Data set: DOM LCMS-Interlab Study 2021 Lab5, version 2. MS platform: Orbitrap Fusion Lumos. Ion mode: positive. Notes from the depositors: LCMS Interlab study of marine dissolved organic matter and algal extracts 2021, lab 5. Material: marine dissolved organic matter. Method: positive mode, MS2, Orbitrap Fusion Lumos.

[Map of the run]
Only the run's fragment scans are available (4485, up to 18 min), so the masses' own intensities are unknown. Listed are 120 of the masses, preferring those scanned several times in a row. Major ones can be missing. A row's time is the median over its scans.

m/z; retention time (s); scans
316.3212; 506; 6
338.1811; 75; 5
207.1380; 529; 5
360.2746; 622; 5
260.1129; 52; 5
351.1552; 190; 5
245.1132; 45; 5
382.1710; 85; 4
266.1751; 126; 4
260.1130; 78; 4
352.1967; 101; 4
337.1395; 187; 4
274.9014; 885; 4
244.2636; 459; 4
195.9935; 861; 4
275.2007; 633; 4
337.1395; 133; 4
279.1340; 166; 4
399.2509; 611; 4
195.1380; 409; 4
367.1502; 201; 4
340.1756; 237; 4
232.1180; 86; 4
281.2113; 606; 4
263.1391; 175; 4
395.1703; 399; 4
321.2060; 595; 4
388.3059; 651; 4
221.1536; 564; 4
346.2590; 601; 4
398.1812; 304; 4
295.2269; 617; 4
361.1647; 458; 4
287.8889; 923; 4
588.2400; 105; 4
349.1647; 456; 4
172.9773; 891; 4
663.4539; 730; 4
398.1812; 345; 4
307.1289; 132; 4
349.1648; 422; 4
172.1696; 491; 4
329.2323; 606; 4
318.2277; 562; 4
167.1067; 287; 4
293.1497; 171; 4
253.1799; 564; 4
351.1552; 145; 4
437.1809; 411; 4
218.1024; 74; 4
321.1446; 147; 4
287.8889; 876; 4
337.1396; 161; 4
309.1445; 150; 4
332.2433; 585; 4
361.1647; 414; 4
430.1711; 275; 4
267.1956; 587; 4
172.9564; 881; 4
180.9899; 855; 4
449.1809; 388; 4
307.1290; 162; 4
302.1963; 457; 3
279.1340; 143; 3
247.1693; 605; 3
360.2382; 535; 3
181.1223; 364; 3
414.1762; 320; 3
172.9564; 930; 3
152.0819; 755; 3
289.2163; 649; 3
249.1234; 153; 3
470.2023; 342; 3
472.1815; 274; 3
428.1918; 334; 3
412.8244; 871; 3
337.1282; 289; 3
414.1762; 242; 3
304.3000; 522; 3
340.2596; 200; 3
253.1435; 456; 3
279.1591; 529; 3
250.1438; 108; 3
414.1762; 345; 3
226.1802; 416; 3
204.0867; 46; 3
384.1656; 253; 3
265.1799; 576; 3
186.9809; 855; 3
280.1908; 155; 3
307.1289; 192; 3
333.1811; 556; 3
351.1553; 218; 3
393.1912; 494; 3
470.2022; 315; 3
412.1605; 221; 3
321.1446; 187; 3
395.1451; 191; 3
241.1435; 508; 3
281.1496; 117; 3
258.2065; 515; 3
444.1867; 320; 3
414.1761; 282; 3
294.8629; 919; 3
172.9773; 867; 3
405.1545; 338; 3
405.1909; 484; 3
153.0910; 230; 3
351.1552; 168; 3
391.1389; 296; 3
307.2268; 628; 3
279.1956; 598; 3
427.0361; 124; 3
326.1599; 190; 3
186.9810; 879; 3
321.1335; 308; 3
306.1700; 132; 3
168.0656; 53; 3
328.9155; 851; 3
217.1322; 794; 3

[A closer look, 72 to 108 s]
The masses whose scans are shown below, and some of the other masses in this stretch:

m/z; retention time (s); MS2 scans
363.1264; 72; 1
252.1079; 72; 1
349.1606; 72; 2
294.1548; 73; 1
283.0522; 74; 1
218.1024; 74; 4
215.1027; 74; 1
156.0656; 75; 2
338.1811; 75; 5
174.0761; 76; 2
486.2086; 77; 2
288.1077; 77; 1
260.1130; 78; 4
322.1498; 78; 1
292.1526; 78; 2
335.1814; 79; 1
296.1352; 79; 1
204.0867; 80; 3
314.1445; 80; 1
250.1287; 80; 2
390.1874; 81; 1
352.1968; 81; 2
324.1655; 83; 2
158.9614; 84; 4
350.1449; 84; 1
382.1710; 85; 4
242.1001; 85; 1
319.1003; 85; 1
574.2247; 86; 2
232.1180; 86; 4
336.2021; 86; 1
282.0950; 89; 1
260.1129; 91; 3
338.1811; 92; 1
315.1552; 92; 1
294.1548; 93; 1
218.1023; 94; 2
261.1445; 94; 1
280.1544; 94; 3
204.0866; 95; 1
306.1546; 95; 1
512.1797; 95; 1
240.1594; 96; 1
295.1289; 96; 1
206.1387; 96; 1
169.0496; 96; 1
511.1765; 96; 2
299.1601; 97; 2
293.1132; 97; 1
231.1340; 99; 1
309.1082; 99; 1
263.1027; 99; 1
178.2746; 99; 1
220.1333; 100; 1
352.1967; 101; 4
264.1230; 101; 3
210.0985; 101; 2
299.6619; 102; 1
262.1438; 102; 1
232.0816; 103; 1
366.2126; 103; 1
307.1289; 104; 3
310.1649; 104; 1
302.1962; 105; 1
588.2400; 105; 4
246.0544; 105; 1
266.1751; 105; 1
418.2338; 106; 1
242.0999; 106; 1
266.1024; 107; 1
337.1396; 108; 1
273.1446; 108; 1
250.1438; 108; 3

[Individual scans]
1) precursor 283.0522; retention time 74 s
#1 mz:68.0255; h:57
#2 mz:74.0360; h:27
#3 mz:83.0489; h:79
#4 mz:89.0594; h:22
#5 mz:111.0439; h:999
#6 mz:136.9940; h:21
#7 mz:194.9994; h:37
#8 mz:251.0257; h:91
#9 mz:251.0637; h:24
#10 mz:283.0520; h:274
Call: Tentative formulas, best first: C17H12ClO2+ 0.89. If C17H12ClO2+: assigned ions: 251.0257 C16H8ClO+, 111.0439 C6H7O2+, 83.0489 C5H7O+. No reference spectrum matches.

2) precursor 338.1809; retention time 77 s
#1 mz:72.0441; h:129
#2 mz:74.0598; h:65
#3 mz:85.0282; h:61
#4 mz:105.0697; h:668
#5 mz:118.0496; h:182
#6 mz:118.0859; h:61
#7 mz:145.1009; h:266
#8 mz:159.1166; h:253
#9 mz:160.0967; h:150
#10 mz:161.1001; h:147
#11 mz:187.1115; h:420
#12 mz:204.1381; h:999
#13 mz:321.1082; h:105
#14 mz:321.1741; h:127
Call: Ion C14H28NO8+, likely [M+H]+ of C14H27NO8; structure open. A better scan would help confirm this. Confidence 0.92.
Assigned peaks:
72.0441 C3H6NO+
74.0598 C3H8NO+
85.0282 C4H5O2+
105.0697 C8H9+
118.0496 C4H8NO3+
118.0859 C5H12NO2+
145.1009 C11H13+
159.1166 C12H15+
160.0967 C7H14NO3+ loss of C7H14O5
187.1115 C13H15O+
204.1381 C13H18NO+

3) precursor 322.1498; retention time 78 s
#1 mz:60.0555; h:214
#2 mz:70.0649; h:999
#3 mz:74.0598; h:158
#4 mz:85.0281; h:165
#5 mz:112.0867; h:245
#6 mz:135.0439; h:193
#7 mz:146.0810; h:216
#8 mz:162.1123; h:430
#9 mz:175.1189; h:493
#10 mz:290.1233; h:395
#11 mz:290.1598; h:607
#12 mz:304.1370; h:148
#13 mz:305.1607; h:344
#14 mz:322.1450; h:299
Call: Losses from the precursor: CH4O to 290.1233. By mass alone: 162.1123 C7H16NO3+, 146.0810 C6H12NO3+, 112.0867 C5H10N3+, 85.0281 C4H5O2+, 74.0598 C3H8NO+, 70.0649 C4H8N+. Possible markers: 70.0649 (proline immonium). No formula scored well. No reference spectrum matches.

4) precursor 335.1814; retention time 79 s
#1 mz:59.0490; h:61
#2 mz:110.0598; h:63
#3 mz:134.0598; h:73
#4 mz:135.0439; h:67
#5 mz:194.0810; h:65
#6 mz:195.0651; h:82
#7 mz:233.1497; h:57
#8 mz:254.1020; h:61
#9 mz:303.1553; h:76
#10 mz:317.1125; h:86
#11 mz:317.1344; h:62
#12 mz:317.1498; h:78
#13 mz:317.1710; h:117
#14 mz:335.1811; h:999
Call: Ion formula probably C14H27N2O7+. This ion alone may not settle the call. Confidence 0.65.
Assigned peaks:
59.0490 C3H7O+
110.0598 C6H8NO+
134.0598 C8H8NO+
135.0439 C8H7O2+
233.1497 C10H21N2O4+ loss of C4H6O3
254.1020 C12H16NO5+
303.1553 C13H23N2O6+ loss of CH4O
317.1710 C14H25N2O6+ loss of H2O
335.1811 C14H27N2O7+ (precursor)

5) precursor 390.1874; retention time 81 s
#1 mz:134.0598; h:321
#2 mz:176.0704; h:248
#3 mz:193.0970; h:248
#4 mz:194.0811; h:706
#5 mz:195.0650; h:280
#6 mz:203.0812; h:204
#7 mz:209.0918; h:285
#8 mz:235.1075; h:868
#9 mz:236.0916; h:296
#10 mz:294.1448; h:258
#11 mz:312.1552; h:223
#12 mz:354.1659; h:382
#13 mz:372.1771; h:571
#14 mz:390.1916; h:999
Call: Losses from the precursor: H2O to 372.1771, 2 H2O to 354.1659. No formula scored well. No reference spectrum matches.

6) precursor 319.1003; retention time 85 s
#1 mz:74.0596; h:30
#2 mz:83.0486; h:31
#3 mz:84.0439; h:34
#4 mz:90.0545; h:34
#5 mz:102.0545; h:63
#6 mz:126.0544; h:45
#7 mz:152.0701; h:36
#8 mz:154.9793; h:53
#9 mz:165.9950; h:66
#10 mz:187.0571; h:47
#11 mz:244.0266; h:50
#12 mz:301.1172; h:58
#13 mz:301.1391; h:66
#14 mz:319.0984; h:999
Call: Composition C11H20NaO9+; not identified further. This ion alone may not settle the call.

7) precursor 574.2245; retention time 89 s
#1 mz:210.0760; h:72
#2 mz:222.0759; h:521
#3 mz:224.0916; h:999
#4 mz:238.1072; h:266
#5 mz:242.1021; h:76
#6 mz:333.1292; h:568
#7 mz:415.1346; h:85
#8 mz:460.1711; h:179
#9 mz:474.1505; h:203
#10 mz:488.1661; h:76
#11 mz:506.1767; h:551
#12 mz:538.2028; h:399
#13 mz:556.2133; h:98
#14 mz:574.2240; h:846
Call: Losses from the precursor: 2 H2O to 538.2028. Tentative formulas, best first: C24H36N3O13+ 0.42. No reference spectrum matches.

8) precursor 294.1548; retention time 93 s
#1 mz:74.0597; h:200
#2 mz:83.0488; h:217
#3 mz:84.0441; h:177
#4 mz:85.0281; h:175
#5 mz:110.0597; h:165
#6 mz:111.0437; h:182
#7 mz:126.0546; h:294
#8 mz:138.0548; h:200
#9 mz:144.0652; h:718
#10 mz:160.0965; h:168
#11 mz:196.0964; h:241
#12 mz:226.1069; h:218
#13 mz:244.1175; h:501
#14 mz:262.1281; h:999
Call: Ion C12H24NO7+, likely [M+H]+ of C12H23NO7; structure open. Confidence 0.97.
Assigned peaks:
74.0597 C3H8NO+
83.0488 C5H7O+
84.0441 C4H6NO+
85.0281 C4H5O2+
110.0597 C6H8NO+
111.0437 C6H7O2+
126.0546 C6H8NO2+
138.0548 C7H8NO2+
144.0652 C6H10NO3+ loss of C6H14O4
160.0965 C7H14NO3+ loss of C5H10O4
196.0964 C10H14NO3+
226.1069 C11H16NO4+
244.1175 C11H18NO5+
262.1281 C11H20NO6+ loss of CH4O

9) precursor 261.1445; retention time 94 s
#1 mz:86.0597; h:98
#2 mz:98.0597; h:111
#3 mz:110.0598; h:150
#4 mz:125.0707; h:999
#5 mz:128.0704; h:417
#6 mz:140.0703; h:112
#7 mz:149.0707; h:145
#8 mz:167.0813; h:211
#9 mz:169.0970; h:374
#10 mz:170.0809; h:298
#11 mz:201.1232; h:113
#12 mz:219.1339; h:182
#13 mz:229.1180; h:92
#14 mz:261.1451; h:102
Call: Ion C11H21N2O5+, likely [M+H]+ of C11H20N2O5; structure open. Confidence 0.95.
Assigned peaks:
86.0597 C4H8NO+ loss of C7H13NO4
98.0597 C5H8NO+ loss of C6H13NO4
110.0598 C6H8NO+ loss of C5H13NO4
125.0707 C6H9N2O+ loss of C5H12O4
128.0704 C6H10NO2+ loss of C5H11NO3
140.0703 C7H10NO2+ loss of C4H11NO3
149.0707 C8H9N2O+
167.0813 C8H11N2O2+
169.0970 C8H13N2O2+ loss of C3H8O3
170.0809 C8H12NO3+ loss of C3H9NO2
201.1232 C9H17N2O3+ loss of C2H4O2
219.1339 C9H19N2O4+ loss of C2H2O
229.1180 C10H17N2O4+ loss of CH4O
261.1451 C11H21N2O5+ (precursor)

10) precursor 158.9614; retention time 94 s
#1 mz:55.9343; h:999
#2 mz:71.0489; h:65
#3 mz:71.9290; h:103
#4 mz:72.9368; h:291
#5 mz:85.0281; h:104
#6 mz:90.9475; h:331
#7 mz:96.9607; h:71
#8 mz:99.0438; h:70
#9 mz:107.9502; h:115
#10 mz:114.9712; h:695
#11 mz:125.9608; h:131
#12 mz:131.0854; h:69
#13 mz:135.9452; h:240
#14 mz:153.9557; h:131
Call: Likely salt cluster ion. Confidence 0.80.

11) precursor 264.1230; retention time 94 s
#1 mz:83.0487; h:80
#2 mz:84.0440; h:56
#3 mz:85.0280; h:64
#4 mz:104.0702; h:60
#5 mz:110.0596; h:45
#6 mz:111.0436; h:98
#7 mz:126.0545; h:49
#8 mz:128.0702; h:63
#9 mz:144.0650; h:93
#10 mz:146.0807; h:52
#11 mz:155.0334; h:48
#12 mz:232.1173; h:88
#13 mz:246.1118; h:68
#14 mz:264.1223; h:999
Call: Composition C14H18NO4+; not identified further. Confidence 1.00.
Assigned peaks:
83.0487 C5H7O+ loss of C9H11NO3
84.0440 C4H6NO+ loss of C10H12O3
85.0280 C4H5O2+ loss of C10H13NO2
104.0702 C4H10NO2+ loss of C10H8O2
110.0596 C6H8NO+ loss of C8H10O3
111.0436 C6H7O2+ loss of C8H11NO2
126.0545 C6H8NO2+ loss of C8H10O2
128.0702 C6H10NO2+ loss of C8H8O2
144.0650 C6H10NO3+ loss of C8H8O
146.0807 C6H12NO3+ loss of C8H6O
155.0334 C7H7O4+ loss of C7H11N
246.1118 C14H16NO3+ loss of H2O
264.1223 C14H18NO4+ (precursor)

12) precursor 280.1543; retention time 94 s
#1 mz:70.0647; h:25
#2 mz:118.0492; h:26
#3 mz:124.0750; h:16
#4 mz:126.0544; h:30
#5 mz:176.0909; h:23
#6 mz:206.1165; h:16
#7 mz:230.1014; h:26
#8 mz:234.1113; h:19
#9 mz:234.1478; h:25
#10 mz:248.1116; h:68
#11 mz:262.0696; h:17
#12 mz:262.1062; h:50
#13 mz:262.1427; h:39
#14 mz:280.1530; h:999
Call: Ion formula probably C15H22NO4+. Confidence 0.63.
Assigned peaks:
70.0647 C4H8N+
118.0492 C4H8NO3+ loss of C11H14O
124.0750 C7H10NO+ loss of C8H12O3
126.0544 C6H8NO2+ loss of C9H14O2
176.0909 C7H14NO4+ loss of C8H8
206.1165 C12H16NO2+ loss of C3H6O2
234.1113 C13H16NO3+ loss of C2H6O
234.1478 C14H20NO2+ loss of CH2O2
262.1427 C15H20NO3+ loss of H2O
280.1530 C15H22NO4+ (precursor)

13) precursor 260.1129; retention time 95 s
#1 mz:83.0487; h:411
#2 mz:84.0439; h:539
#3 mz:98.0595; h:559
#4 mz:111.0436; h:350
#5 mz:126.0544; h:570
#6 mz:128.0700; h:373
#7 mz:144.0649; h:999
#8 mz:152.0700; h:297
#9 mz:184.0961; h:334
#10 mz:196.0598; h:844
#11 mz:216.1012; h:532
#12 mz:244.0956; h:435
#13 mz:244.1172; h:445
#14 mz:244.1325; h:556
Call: Ion formula probably C11H18NO6+. Confidence 0.75.
Assigned peaks:
83.0487 C5H7O+ loss of C6H11NO5
84.0439 C4H6NO+ loss of C7H12O5
98.0595 C5H8NO+ loss of C6H10O5
111.0436 C6H7O2+ loss of C5H11NO4
126.0544 C6H8NO2+ loss of C5H10O4
128.0700 C6H10NO2+ loss of C5H8O4
144.0649 C6H10NO3+ loss of C5H8O3
152.0700 C8H10NO2+ loss of C3H8O4
184.0961 C9H14NO3+ loss of C2H4O3
196.0598 C9H10NO4+

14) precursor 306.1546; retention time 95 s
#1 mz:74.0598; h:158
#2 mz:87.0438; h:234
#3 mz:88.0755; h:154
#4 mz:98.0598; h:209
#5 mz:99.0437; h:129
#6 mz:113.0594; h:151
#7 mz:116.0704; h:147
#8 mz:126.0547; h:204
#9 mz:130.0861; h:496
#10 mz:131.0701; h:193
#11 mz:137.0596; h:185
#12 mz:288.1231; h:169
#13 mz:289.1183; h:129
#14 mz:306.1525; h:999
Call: Composition C13H24NO7+; not identified further. Confidence 0.99.
Assigned peaks:
74.0598 C3H8NO+
87.0438 C4H7O2+
88.0755 C4H10NO+
98.0598 C5H8NO+
99.0437 C5H7O2+
113.0594 C6H9O2+ loss of C7H15NO5
116.0704 C5H10NO2+ loss of C8H14O5
126.0547 C6H8NO2+ loss of C7H16O5
130.0861 C6H12NO2+ loss of C7H12O5
131.0701 C6H11O3+ loss of C7H13NO4
137.0596 C8H9O2+
306.1525 C13H24NO7+ (precursor)

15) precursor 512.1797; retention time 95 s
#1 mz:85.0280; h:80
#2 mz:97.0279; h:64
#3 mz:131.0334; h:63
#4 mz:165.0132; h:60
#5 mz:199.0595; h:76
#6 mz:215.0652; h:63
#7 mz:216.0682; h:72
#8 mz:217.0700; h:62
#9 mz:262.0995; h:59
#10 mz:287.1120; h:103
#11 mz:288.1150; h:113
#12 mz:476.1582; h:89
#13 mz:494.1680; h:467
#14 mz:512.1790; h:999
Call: Ion C22H23FN9O5+; neutral C22H22FN9O5, RDBE 16; structure open.
Assigned peaks:
85.0280 C4H5O2+
97.0279 C5H5O2+
131.0334 C5H7O4+
199.0595 C9H11O5+
216.0682 C10H7FN5+
217.0700 C8H7N7O+•
287.1120 C12H13N7O2+•
476.1582 C22H19FN9O3+ loss of 2 H2O
494.1680 C22H21FN9O4+ loss of H2O
512.1790 C22H23FN9O5+ (precursor)

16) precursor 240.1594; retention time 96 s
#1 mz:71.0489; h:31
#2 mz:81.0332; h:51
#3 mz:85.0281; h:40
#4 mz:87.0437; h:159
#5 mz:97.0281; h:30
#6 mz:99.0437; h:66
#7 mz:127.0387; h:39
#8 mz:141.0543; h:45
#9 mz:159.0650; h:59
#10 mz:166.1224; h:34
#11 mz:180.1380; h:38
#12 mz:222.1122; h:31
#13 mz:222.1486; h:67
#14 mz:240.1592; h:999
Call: Composition C13H22NO3+; not identified further. Confidence 0.91.
Assigned peaks:
71.0489 C4H7O+ loss of C9H15NO2
81.0332 C5H5O+ loss of C8H17NO2
85.0281 C4H5O2+ loss of C9H17NO
87.0437 C4H7O2+ loss of C9H15NO
97.0281 C5H5O2+ loss of C8H17NO
99.0437 C5H7O2+ loss of C8H15NO
127.0387 C6H7O3+ loss of C7H15N
141.0543 C7H9O3+ loss of C6H13N
166.1224 C10H16NO+ loss of C3H6O2
180.1380 C11H18NO+ loss of C2H4O2
222.1486 C13H20NO2+ loss of H2O
240.1592 C13H22NO3+ (precursor)

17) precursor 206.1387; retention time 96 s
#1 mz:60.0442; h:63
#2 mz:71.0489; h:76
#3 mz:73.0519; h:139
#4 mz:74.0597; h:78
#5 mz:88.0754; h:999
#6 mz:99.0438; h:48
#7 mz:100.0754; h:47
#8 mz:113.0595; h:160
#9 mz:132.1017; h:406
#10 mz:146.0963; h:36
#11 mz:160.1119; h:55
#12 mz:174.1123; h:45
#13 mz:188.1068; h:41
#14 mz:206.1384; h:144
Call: Composition C9H20NO4+; not identified further. Confidence 0.99.
Assigned peaks:
60.0442 C2H6NO+ loss of C7H14O3
71.0489 C4H7O+ loss of C5H13NO3
74.0597 C3H8NO+ loss of C6H12O3
88.0754 C4H10NO+ loss of C5H10O3
99.0438 C5H7O2+
100.0754 C5H10NO+ loss of C4H10O3
113.0595 C6H9O2+
132.1017 C6H14NO2+ loss of C3H6O2
174.1123 C8H16NO3+ loss of CH4O
206.1384 C9H20NO4+ (precursor)

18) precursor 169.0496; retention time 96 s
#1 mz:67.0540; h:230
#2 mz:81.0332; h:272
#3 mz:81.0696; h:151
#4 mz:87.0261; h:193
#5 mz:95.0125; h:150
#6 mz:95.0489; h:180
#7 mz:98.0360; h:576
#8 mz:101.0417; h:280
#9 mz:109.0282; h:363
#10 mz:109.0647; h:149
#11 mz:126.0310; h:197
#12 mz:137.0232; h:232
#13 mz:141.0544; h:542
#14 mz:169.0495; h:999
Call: Ion C8H9O4+, likely [M+H]+ of C8H8O4; structure open. Confidence 0.84.
Assigned peaks:
67.0540 C5H7+ loss of C3H2O4
81.0332 C5H5O+ loss of C3H4O3
81.0696 C6H9+ loss of C2O4
95.0125 C5H3O2+ loss of C3H6O2
95.0489 C6H7O+ loss of C2H2O3
109.0282 C6H5O2+ loss of C2H4O2
126.0310 C6H6O3+•
137.0232 C7H5O3+ loss of CH4O
141.0544 C7H9O3+ loss of CO
169.0495 C8H9O4+ (precursor)

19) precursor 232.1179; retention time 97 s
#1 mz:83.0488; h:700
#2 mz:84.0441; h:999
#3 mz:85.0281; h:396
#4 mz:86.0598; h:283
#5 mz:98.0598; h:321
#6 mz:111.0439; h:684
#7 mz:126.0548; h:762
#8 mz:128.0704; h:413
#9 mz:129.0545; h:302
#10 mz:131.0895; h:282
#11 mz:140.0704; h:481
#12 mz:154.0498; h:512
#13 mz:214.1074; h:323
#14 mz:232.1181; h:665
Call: Composition C10H18NO5+; not identified further. Confidence 0.99.
Assigned peaks:
83.0488 C5H7O+ loss of C5H11NO4
84.0441 C4H6NO+ loss of C6H12O4
85.0281 C4H5O2+ loss of C6H13NO3
86.0598 C4H8NO+ loss of C6H10O4
98.0598 C5H8NO+ loss of C5H10O4
111.0439 C6H7O2+ loss of C4H11NO3
126.0548 C6H8NO2+ loss of C4H10O3
128.0704 C6H10NO2+ loss of C4H8O3
129.0545 C6H9O3+ loss of C4H9NO2
140.0704 C7H10NO2+ loss of C3H8O3
154.0498 C7H8NO3+
214.1074 C10H16NO4+ loss of H2O
232.1181 C10H18NO5+ (precursor)

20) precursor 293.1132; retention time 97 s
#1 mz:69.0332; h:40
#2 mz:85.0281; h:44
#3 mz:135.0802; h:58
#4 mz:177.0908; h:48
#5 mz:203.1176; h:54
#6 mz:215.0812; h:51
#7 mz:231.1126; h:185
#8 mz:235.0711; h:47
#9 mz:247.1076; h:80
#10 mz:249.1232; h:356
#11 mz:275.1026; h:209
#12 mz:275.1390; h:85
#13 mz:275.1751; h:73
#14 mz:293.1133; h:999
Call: Composition C14H17N2O5+; not identified further. Confidence 1.00.
Assigned peaks:
69.0332 C4H5O+
85.0281 C4H5O2+
135.0802 C9H11O+ loss of C5H6N2O4
177.0908 C11H13O2+ loss of C3H4N2O3
203.1176 C12H15N2O+ loss of C2H2O4
215.0812 C12H11N2O2+ loss of C2H6O3
231.1126 C13H15N2O2+ loss of CH2O3
235.0711 C11H11N2O4+ loss of C3H6O
247.1076 C13H15N2O3+ loss of CH2O2
249.1232 C13H17N2O3+ loss of CO2
275.1026 C14H15N2O4+ loss of H2O
293.1133 C14H17N2O5+ (precursor)

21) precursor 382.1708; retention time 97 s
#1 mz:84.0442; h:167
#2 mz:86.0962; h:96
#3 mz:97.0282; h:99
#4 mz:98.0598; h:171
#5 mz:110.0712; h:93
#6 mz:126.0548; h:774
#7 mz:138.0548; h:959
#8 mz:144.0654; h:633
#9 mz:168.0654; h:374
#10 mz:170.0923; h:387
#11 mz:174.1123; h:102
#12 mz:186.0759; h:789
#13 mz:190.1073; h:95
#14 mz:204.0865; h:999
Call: Ion C15H28NO10+, likely [M+H]+ of C15H27NO10; structure open. Confidence 0.96.
Assigned peaks:
84.0442 C4H6NO+
86.0962 C5H12N+
97.0282 C5H5O2+
98.0598 C5H8NO+
126.0548 C6H8NO2+
138.0548 C7H8NO2+
144.0654 C6H10NO3+
168.0654 C8H10NO3+
174.1123 C8H16NO3+
186.0759 C8H12NO4+ loss of C7H16O6
190.1073 C8H16NO4+ loss of C7H12O6
204.0865 C8H14NO5+ loss of C7H14O5

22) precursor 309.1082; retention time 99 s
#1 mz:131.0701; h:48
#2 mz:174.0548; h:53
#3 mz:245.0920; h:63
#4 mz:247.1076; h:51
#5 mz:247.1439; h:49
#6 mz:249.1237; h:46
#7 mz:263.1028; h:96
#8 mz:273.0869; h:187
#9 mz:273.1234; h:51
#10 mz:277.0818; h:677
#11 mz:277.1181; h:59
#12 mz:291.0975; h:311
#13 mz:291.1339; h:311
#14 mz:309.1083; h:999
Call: Ion C14H17N2O6+, likely [M+H]+ of C14H16N2O6; structure open. Confidence 0.83.
Assigned peaks:
131.0701 C6H11O3+ loss of C8H6N2O3
174.0548 C10H8NO2+ loss of C4H9NO4
245.0920 C13H13N2O3+ loss of CH2O2 + H2O
247.1076 C13H15N2O3+ loss of CH2O3
263.1028 C13H15N2O4+ loss of CH2O2
273.0869 C14H13N2O4+ loss of 2 H2O
277.0818 C13H13N2O5+ loss of CH4O
291.0975 C14H15N2O5+ loss of H2O
309.1083 C14H17N2O6+ (precursor)
Possible structures for C14H16N2O6 [M+H]+ (probability):
Indicaxanthin, O=C([O-])C1=CC(=CC=[N+]2CCCC2C(=O)O)CC(C(=O)O)N1, p=40%
something else, p=60%

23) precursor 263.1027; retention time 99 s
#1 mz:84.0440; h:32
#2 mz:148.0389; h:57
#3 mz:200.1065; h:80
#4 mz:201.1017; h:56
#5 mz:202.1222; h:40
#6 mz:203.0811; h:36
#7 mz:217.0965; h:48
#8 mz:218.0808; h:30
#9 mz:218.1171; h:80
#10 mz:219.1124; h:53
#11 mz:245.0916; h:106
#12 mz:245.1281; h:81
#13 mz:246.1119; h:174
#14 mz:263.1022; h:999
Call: Composition C13H15N2O4+; not identified further. A better scan would help confirm this. Confidence 0.97.
Assigned peaks:
84.0440 C4H6NO+ loss of C9H9NO3
148.0389 C8H6NO2+ loss of C5H9NO2
201.1017 C12H13N2O+ loss of CH2O3
203.0811 C11H11N2O2+ loss of C2H4O2
217.0965 C12H13N2O2+ loss of CH2O2
218.0808 C12H12NO3+ loss of CH3NO
219.1124 C12H15N2O2+ loss of CO2
245.0916 C13H13N2O3+ loss of H2O
263.1022 C13H15N2O4+ (precursor)

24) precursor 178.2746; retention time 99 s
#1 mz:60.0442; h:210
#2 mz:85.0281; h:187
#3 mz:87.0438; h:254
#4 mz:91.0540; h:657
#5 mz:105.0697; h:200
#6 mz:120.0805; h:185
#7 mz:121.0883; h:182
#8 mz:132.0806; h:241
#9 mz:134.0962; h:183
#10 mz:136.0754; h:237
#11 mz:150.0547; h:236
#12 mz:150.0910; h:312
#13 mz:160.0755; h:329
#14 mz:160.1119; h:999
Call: No formula scored well. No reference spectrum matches.

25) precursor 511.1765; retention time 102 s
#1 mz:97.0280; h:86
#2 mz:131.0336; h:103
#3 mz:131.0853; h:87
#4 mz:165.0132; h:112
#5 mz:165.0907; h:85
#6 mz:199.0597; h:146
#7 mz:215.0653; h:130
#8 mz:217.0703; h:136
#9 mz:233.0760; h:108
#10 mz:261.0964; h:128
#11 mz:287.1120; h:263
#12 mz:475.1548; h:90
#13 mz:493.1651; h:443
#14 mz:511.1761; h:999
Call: Losses from the precursor: H2O to 493.1651, 2 H2O to 475.1548. By mass alone: 165.0907 C10H13O2+, 131.0853 C10H11+, 131.0336 C5H7O4+, 97.0280 C5H5O2+. Tentative formulas, best first: C21H36O10PS+ 0.09. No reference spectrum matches.

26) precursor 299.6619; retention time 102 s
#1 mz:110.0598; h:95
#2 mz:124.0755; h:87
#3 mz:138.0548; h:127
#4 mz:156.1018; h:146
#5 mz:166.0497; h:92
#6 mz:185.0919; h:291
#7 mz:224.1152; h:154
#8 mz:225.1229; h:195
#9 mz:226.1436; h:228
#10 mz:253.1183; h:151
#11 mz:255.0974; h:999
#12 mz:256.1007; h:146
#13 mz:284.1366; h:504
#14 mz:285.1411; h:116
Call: No formula scored well. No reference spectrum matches.

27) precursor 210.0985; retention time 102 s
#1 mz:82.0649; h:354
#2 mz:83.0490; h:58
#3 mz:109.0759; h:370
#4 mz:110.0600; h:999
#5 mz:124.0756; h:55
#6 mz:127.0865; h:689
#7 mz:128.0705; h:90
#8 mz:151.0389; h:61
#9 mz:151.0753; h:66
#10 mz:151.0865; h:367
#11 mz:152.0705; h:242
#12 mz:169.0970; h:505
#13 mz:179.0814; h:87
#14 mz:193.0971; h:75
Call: Ion C8H12N5O2+, likely [M+H]+ of C8H11N5O2; structure open. A better scan would help confirm this. Confidence 0.90.
Assigned peaks:
82.0649 C5H8N+ loss of C3H4N4O2
83.0490 C5H7O+ loss of C3H5N5O
109.0759 C6H9N2+ loss of C2H3N3O2
110.0600 C6H8NO+ loss of C2H4N4O
127.0865 C6H11N2O+ loss of C2HN3O
128.0705 C6H10NO2+ loss of C2H2N4
Possible structures for C8H11N5O2 [M+H]+ (probability):
8-hydroxy-6-imino-1,3,9-trimethylpurin-2-one, Cn1c(=N)c2nc(O)n(C)c2n(C)c1=O, p=7%
2-amino-6-methoxy-7,9-dimethylpurin-8-one, COc1nc(N)nc2c1n(C)c(=O)n2C, p=6%
8-Aminocaffeine, Cn1c(=O)c2c(nc(N)n2C)n(C)c1=O, p=3%
something else, p=84%

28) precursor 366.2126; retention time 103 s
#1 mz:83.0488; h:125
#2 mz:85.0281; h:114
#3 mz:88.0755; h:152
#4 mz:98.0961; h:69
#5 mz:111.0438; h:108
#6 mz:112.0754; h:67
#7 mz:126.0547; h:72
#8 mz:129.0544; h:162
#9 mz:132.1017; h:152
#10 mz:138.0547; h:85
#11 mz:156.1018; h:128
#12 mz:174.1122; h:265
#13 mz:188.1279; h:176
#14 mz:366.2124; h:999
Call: Ion C16H32NO8+, likely [M+H]+ of C16H31NO8; structure open. Confidence 0.86.
Assigned peaks:
83.0488 C5H7O+
85.0281 C4H5O2+
88.0755 C4H10NO+
98.0961 C6H12N+
111.0438 C6H7O2+
112.0754 C6H10NO+
126.0547 C6H8NO2+
129.0544 C6H9O3+
132.1017 C6H14NO2+
138.0547 C7H8NO2+
156.1018 C8H14NO2+
174.1122 C8H16NO3+ loss of C8H16O5
188.1279 C9H18NO3+ loss of C7H14O5
366.2124 C16H32NO8+ (precursor)

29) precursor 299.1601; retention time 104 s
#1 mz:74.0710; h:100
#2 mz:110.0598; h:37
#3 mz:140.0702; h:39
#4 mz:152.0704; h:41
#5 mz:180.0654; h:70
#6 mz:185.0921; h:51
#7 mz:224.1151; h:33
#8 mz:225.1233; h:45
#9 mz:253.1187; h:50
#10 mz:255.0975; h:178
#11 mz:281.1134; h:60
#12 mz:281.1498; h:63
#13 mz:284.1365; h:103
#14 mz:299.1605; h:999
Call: Ion formula probably C14H23N2O5+. Confidence 0.77.
Assigned peaks:
110.0598 C6H8NO+ loss of C8H15NO4
140.0702 C7H10NO2+ loss of C7H13NO3
152.0704 C8H10NO2+ loss of C6H13NO3
180.0654 C9H10NO3+ loss of C5H13NO2
185.0921 C8H13N2O3+ loss of C6H10O2
224.1151 C11H16N2O3+•
225.1233 C11H17N2O3+ loss of C3H6O2
253.1187 C12H17N2O4+ loss of C2H6O
255.0975 C11H15N2O5+ loss of C3H8
281.1498 C14H21N2O4+ loss of H2O
284.1365 C13H20N2O5+•
299.1605 C14H23N2O5+ (precursor)

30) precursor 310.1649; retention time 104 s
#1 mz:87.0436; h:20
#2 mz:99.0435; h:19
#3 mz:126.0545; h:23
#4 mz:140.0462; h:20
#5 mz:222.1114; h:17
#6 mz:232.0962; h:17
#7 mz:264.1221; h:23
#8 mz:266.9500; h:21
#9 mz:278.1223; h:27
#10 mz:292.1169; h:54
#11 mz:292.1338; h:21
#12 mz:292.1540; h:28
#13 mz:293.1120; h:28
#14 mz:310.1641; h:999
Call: Ion formula probably C16H24NO5+. Confidence 0.77.
Assigned peaks:
87.0436 C4H7O2+
99.0435 C5H7O2+
126.0545 C6H8NO2+ loss of C10H16O3
140.0462 C7H8O3+•
222.1114 C12H16NO3+ loss of C4H8O2
232.0962 C13H14NO3+
264.1221 C14H18NO4+ loss of C2H6O
292.1540 C16H22NO4+ loss of H2O
310.1641 C16H24NO5+ (precursor)

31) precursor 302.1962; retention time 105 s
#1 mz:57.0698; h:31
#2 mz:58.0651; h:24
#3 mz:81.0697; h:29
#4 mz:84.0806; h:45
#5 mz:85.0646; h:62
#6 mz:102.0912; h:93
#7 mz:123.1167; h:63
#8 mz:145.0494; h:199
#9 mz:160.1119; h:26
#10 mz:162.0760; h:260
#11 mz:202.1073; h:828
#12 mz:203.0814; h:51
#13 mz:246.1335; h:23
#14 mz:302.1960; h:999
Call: Likely CC1(C)CC(O)CC(C)(C)N1CCOC(=O)CCC(=O)O (C15H27NO5, [M+H]+). Confidence 0.72.
Assigned peaks:
84.0806 C5H10N+ tetrahydropyridinium (piperidine type)
85.0646 C5H9O+
102.0912 C5H12NO+
123.1167 C9H15+ loss of C6H13NO5
145.0494 C6H9O4+ (piece *CCOC(=O)CCC(=O)O)
162.0760 C6H12NO4+ loss of C9H16O
202.1073 C9H16NO4+ loss of C6H12O
302.1960 C15H28NO5+ (precursor)
Possible structures for C15H27NO5 [M+H]+ (probability):
CC1(C)CC(O)CC(C)(C)N1CCOC(=O)CCC(=O)O, p=72%
something else, p=28%

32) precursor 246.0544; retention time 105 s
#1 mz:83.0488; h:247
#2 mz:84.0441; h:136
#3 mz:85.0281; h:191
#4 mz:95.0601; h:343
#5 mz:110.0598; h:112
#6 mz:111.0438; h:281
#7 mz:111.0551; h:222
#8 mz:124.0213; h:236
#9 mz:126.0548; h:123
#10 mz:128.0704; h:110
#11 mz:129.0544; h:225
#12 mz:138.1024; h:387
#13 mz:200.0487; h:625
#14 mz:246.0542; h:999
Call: Composition C8H12N3O4S+; not identified further. A better scan would help confirm this. Confidence 0.91.
Assigned peaks:
83.0488 C5H7O+ loss of C3H5N3O3S
84.0441 C4H6NO+ loss of C4H6N2O3S
85.0281 C4H5O2+ loss of C4H7N3O2S
95.0601 C5H7N2+ loss of C3H5NO4S
110.0598 C6H8NO+ loss of C2H4N2O3S
111.0438 C6H7O2+ loss of C2H5N3O2S
111.0551 C5H7N2O+ loss of C3H5NO3S
124.0213 C6H6NS+ loss of C2H6N2O4
126.0548 C6H8NO2+ loss of C2H4N2O2S
128.0704 C6H10NO2+ loss of C2H2N2O2S
129.0544 C6H9O3+ loss of C2H3N3OS
138.1024 C7H12N3+ loss of CO4S
200.0487 C7H10N3O2S+ loss of CH2O2
246.0542 C8H12N3O4S+ (precursor)

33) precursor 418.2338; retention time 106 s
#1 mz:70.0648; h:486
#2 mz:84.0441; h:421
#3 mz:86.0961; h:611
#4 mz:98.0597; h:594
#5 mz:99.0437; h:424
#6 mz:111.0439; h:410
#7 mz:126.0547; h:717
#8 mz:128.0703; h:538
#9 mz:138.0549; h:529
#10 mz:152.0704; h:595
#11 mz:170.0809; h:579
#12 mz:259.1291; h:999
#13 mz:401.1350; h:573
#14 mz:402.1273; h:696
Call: By mass alone: 170.0809 C8H12NO3+, 152.0704 C8H10NO2+, 138.0549 C7H8NO2+, 128.0703 C6H10NO2+, 126.0547 C6H8NO2+, 111.0439 C6H7O2+, 99.0437 C5H7O2+, 98.0597 C5H8NO+, 86.0961 C5H12N+, 84.0441 C4H6NO+, 70.0648 C4H8N+. Possible markers: 86.0961 (leucine or isoleucine immonium), 84.0441 (glutamate or glutamine fragment), 70.0648 (proline immonium). No formula scored well. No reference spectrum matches.

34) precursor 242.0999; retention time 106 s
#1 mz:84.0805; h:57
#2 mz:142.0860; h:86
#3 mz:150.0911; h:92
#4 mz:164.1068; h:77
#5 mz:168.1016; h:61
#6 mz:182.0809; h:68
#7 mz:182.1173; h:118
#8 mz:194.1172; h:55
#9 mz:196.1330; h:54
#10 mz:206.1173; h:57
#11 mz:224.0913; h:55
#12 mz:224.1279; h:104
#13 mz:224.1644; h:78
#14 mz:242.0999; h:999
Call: Ion C9H17NNaO5+, likely [M+Na]+ of C9H17NO5; structure open. Confidence 0.93. Likely class: Organooxygen compounds. This ion alone may not settle the call.
Assigned peaks:
84.0805 C5H10N+ loss of C4H7NaO5
142.0860 C7H12NO2+ loss of C2H5NaO3
150.0911 C9H12NO+
168.1016 C9H14NO2+
182.0809 C9H12NO3+
242.0999 C9H17NNaO5+ (precursor)

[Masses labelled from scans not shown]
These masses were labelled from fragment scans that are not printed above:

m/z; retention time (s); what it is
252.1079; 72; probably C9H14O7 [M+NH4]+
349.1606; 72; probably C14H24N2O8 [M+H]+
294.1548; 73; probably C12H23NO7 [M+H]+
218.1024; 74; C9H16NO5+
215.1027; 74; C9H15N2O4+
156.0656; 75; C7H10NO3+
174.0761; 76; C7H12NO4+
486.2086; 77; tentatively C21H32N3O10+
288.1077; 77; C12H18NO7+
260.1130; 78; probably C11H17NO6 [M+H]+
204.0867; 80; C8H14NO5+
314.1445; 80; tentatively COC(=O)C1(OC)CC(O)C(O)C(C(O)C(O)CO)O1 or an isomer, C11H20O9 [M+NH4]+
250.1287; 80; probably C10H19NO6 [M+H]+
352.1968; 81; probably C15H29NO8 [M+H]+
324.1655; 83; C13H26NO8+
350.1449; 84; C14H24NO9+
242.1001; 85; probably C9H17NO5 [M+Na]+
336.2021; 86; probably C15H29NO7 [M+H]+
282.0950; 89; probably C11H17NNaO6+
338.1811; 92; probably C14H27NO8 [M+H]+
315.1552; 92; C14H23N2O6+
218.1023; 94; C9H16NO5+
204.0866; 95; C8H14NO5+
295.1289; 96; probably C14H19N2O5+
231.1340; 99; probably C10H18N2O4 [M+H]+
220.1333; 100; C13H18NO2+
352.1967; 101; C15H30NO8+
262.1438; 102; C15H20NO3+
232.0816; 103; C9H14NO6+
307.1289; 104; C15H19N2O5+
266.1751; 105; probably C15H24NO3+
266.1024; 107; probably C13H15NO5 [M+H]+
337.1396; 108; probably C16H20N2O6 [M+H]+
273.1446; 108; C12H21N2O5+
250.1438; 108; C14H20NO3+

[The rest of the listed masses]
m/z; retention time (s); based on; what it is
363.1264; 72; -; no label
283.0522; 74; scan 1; no label
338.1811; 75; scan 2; probably C14H27NO8 [M+H]+
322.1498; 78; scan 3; no label
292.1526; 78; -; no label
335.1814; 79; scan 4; tentatively C14H27N2O7+
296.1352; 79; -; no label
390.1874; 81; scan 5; no label
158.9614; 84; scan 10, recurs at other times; probably a salt cluster ion (perhaps background, or a peak's tail)
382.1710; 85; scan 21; probably C15H27NO10 [M+H]+
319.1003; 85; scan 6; probably C11H20NaO9+
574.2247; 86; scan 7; no label
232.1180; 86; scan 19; C10H18NO5+
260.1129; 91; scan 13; tentatively C11H18NO6+
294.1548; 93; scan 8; probably C12H23NO7 [M+H]+
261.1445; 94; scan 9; probably C11H20N2O5 [M+H]+
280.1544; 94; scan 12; tentatively C15H22NO4+
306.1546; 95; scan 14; C13H24NO7+
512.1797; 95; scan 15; C22H23FN9O5+
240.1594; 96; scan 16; C13H22NO3+
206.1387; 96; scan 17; C9H20NO4+
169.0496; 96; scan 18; probably C8H8O4 [M+H]+
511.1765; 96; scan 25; no label
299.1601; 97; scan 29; tentatively C14H23N2O5+
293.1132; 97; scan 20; C14H17N2O5+
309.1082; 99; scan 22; probably C14H16N2O6 [M+H]+
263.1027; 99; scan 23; probably C13H15N2O4+
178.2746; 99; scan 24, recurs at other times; no label (perhaps background, or a peak's tail)
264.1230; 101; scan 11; C14H18NO4+
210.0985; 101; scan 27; probably C8H11N5O2 [M+H]+
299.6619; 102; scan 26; no label
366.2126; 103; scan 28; probably C16H31NO8 [M+H]+
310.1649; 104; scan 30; tentatively C16H24NO5+
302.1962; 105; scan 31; likely CC1(C)CC(O)CC(C)(C)N1CCOC(=O)CCC(=O)O, C15H27NO5 [M+H]+, usually a lab contaminant
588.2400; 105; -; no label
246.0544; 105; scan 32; probably C8H12N3O4S+
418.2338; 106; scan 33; no label
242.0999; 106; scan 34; probably C9H17NO5 [M+Na]+